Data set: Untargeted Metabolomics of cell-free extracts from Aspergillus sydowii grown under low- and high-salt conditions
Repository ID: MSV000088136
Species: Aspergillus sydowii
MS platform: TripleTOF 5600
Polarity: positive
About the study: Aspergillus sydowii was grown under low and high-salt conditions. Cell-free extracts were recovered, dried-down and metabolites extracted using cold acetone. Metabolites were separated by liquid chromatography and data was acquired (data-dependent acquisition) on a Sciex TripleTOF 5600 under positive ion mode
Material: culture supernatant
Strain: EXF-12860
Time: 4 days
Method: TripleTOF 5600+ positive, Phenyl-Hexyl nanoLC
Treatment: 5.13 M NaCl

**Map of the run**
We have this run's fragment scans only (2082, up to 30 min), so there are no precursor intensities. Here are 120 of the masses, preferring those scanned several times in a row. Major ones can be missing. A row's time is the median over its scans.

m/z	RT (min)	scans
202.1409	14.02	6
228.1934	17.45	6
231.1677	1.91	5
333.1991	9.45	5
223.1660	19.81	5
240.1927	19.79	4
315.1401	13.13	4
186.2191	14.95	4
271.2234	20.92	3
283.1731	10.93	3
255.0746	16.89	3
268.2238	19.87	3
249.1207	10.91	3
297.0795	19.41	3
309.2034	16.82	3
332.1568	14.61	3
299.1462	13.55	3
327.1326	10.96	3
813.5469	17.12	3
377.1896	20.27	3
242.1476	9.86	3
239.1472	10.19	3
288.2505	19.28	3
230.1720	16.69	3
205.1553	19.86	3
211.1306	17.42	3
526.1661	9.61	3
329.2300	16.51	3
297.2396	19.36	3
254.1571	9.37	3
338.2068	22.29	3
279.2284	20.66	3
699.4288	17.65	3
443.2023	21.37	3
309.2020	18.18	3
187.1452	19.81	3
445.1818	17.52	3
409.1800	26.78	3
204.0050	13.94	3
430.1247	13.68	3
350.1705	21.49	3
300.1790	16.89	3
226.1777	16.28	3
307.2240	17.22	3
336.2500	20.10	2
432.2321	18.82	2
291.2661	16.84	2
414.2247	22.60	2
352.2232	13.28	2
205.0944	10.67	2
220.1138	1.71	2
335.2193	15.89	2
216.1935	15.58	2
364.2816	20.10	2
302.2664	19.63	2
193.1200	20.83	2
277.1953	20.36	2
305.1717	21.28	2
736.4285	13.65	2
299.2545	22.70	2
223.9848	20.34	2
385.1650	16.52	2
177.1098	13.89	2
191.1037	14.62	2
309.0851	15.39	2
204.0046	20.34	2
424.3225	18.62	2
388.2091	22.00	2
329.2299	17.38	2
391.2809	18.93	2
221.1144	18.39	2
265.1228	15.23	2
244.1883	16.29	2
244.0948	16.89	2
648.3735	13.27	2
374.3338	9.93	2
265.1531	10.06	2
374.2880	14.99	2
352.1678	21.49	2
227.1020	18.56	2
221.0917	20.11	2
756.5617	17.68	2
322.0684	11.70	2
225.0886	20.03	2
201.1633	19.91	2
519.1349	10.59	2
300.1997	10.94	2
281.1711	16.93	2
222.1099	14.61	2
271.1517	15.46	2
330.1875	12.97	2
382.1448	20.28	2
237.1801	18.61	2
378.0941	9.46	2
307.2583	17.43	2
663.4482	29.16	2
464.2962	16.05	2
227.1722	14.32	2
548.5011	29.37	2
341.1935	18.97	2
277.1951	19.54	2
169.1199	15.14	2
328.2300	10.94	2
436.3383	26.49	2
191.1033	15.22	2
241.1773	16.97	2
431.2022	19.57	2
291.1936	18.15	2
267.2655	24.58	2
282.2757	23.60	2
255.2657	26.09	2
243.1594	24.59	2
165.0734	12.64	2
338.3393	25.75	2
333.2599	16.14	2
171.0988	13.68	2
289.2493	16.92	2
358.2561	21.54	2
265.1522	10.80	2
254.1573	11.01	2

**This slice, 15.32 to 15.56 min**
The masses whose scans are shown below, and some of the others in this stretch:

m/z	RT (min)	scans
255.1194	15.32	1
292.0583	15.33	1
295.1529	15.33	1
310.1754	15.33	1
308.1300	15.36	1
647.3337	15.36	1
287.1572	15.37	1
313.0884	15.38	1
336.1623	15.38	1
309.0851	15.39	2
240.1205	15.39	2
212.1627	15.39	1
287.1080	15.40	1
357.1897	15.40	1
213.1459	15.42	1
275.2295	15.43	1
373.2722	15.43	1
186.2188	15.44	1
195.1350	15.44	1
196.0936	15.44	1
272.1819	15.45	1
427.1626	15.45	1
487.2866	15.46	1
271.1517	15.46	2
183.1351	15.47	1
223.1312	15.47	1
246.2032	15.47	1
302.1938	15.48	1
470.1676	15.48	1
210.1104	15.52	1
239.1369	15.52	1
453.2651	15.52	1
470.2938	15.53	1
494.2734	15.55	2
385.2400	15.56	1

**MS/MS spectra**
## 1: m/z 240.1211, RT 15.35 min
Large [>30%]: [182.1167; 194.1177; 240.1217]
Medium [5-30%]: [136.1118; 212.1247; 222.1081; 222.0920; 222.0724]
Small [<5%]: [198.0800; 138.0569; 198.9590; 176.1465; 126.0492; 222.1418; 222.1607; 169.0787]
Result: Tentative composition C12H18NO4+. This ion alone may not settle the call. (p = 0.60).
Assigned peaks:
- 240.1217 precursor
- 194.1177 C11H16NO2+
- 182.1167 C10H16NO2+
- 136.1118 C9H14N+

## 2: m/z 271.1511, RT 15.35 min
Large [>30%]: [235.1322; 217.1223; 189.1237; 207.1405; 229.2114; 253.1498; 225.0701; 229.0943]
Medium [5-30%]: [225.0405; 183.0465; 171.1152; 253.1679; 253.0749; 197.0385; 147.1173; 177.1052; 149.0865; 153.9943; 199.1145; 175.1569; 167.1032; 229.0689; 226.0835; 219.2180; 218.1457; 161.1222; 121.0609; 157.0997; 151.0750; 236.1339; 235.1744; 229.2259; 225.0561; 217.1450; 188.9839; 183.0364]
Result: Tentative composition C14H23O5+. This scan alone may not settle the call.

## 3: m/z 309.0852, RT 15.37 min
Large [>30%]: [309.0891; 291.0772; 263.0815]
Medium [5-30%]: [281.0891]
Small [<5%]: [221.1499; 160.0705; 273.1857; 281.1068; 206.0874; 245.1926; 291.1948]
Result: Neutral losses: H2O to 291.0772, CH2O2 to 263.0815. Formula candidates: C17H13N2O4+, score 0.95. Top candidate: [M+H]+ of C17H12N2O4. Under C17H13N2O4+: fragment formulas: 291.0772 C17H11N2O3+, 263.0815 C16H11N2O2+.

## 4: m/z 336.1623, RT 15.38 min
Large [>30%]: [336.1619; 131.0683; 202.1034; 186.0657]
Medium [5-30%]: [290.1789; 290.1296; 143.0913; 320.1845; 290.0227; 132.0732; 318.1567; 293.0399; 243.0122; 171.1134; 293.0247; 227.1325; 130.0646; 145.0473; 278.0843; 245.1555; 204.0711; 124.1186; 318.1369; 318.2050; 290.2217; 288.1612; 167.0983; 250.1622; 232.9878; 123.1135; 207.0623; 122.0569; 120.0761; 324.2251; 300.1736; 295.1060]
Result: Neutral losses: CH4S to 288.1612. Low-mass fragments fit 130.0646 C9H8N+. Possible markers: 130.0646 (indole methylene).

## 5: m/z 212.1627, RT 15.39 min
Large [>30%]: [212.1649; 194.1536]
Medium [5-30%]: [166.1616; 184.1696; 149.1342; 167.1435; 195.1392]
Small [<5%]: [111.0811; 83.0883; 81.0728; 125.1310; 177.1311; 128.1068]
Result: Composition C12H22NO2+; not identified further. This ion alone may not settle the call. (p = 0.96).
Assigned peaks:
- 212.1649 precursor
- 194.1536 C12H20NO+
- 184.1696 C11H22NO+
- 167.1435 C11H19O+

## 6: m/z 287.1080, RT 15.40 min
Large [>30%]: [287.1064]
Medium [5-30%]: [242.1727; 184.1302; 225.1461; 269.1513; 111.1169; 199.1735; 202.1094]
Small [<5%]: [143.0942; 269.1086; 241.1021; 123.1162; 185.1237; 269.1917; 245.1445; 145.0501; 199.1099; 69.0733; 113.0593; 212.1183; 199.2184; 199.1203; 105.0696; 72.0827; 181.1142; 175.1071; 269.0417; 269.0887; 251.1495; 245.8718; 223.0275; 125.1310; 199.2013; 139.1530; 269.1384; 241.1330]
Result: Low-mass fragments fit 123.1162 C9H15+, 111.1169 C8H15+, 105.0696 C8H9+.

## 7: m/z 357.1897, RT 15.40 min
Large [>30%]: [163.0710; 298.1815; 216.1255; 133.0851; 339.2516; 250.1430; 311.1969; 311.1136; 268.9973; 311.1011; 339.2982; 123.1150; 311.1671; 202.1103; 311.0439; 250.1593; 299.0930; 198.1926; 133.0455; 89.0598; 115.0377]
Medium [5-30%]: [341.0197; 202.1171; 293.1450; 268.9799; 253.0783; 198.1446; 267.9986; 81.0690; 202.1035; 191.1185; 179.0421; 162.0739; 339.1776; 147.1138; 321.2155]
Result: Neutral losses: HCl to 321.2155. Low-mass fragments fit 89.0598 C4H9O2+, 81.0690 C6H9+. Possible markers: 89.0598 (polyethylene glycol unit). Formula candidates: C17H30N2O4P+, score 0.17.

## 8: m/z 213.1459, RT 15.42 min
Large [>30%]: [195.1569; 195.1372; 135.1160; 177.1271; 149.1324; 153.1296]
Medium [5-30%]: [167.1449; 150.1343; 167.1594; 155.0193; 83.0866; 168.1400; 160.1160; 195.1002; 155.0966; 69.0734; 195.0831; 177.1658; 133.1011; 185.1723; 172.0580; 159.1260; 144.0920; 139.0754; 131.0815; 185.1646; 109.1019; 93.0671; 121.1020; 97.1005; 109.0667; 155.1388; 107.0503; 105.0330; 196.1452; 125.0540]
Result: Tentative composition C12H21O3+.

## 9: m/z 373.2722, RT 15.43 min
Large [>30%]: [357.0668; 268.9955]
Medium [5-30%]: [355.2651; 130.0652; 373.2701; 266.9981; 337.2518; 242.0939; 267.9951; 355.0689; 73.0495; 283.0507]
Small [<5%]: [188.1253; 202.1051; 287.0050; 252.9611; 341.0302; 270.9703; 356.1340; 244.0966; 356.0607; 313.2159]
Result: Tentative composition C24H37O3+. Much of the strong signal is not assigned to this ion.

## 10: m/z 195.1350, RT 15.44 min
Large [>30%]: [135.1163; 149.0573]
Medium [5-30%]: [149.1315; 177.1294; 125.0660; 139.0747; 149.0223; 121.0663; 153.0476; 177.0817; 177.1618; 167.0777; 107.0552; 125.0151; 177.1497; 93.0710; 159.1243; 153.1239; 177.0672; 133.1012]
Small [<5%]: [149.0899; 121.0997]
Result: Neutral losses: CH2O2 to 149.1315, C4H8 to 139.0747, C2H4O2 to 135.1163. Low-mass fragments fit 149.1315 C11H17+.

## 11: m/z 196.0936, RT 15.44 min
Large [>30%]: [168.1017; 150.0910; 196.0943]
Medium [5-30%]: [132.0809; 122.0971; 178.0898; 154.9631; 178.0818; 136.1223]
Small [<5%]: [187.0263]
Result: [M+H]+ of C10H13NO3; best candidate, uncertain: 2-(2-formylpyrrol-1-yl)-3-methylbutanoic acid, CC(C)C(C(=O)O)n1cccc1C=O. (p = 0.53).
Assigned peaks:
- 196.0943 precursor
- 168.1017 C9H14NO2+
- 150.0910 C9H12NO+
- 132.0809 C9H10N+
- 122.0971 C8H12N+
Possible structures for C10H13NO3 [M+H]+ (probability):
- 2-(2-formylpyrrol-1-yl)-3-methylbutanoic acid, CC(C)C(C(=O)O)n1cccc1C=O (0.53)
- 5-formyl-4-(2-methylpropyl)-1H-pyrrole-3-carboxylic acid, CC(C)Cc1c(C(=O)O)c[nH]c1C=O (0.04)
- 3-tert-butyl-4-formyl-1H-pyrrole-2-carboxylic acid, CC(C)(C)c1c(C=O)c[nH]c1C(=O)O (0.03)
- none of these (0.40)

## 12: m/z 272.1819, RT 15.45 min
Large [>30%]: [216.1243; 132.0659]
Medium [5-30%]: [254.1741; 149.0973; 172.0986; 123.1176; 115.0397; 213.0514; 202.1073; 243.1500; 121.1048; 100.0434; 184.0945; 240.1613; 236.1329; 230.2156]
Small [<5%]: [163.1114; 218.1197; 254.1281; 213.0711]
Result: Neutral losses: H2O to 254.1741.

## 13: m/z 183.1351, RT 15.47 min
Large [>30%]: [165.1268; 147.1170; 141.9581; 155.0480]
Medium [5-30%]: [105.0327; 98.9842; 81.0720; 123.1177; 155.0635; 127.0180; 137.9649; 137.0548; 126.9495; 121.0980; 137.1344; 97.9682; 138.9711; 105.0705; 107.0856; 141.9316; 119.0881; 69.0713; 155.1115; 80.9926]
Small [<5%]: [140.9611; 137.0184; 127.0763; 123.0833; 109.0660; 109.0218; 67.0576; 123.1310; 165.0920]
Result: Ion C11H19O2+, likely [M+H]+ of C11H18O2; structure open.

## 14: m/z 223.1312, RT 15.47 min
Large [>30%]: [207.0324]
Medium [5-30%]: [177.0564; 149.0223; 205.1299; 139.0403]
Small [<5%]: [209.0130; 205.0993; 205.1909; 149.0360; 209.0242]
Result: Ion C13H19O3+, likely [M+H]+ of C13H18O3; structure open.

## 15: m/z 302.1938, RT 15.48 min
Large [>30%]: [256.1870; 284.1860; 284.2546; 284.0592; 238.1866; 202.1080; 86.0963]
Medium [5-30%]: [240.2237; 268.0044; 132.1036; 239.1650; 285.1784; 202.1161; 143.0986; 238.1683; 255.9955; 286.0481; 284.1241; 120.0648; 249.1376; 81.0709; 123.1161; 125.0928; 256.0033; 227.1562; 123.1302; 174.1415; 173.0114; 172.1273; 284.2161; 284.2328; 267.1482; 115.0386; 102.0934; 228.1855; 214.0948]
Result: Ion C15H28NO5+, likely [M+H]+ of C15H27NO5; structure open.

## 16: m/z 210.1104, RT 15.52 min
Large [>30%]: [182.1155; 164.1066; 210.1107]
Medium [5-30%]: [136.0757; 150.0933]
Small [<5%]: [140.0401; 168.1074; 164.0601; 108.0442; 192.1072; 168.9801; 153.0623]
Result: Composition C11H16NO3+; not identified further. This scan alone may not settle the call.

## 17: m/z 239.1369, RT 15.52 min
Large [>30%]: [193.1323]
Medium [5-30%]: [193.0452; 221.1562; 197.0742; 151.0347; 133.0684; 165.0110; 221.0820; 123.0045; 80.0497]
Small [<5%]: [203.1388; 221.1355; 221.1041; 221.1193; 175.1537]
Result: Ion C12H19N2O3+, likely [M+H]+ of C12H18N2O3; structure open. (p = 0.82).
Assigned peaks:
- 193.1323 C11H17N2O+
- 80.0497 C5H6N+

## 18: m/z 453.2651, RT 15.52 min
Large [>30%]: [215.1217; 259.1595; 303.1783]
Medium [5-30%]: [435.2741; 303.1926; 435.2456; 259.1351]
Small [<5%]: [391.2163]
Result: Tentative composition C21H41O10+. This ion alone may not settle the call. Much of the strong signal is not assigned to this ion.

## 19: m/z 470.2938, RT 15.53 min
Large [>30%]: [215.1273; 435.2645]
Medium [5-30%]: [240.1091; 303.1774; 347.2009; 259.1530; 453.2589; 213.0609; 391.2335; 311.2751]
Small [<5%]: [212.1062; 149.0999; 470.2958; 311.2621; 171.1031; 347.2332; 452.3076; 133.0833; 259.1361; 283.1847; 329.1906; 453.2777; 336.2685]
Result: Tentative composition C21H44NO10+. This scan alone may not settle the call.

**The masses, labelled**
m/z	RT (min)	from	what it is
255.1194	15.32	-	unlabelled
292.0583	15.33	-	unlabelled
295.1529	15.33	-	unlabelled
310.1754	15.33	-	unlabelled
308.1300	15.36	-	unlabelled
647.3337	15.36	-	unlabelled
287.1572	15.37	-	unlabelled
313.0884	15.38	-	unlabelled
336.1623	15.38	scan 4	unlabelled
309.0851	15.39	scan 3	unlabelled
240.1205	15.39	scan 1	tentatively C12H18NO4+
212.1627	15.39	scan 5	probably C12H22NO2+
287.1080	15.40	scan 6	unlabelled
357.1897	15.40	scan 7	unlabelled
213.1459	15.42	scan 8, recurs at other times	tentatively C12H21O3+ (perhaps background, or a peak's tail)
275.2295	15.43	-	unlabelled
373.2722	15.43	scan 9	tentatively C24H37O3+ (the spectrum may be mixed)
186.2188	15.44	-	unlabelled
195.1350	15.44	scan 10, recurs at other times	unlabelled (perhaps background, or a peak's tail)
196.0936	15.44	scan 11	tentatively 2-(2-formylpyrrol-1-yl)-3-methylbutanoic acid, C10H13NO3 [M+H]+
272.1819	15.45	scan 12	unlabelled
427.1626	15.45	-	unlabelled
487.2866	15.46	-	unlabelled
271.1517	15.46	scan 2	tentatively C14H23O5+
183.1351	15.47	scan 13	probably C11H18O2 [M+H]+
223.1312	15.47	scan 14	probably C13H18O3 [M+H]+
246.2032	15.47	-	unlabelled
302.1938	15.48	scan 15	probably C15H27NO5 [M+H]+
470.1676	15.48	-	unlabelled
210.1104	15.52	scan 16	probably C11H16NO3+
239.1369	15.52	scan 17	probably C12H18N2O3 [M+H]+
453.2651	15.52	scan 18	tentatively C21H41O10+ (the spectrum may be mixed)
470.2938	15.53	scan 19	tentatively C21H44NO10+
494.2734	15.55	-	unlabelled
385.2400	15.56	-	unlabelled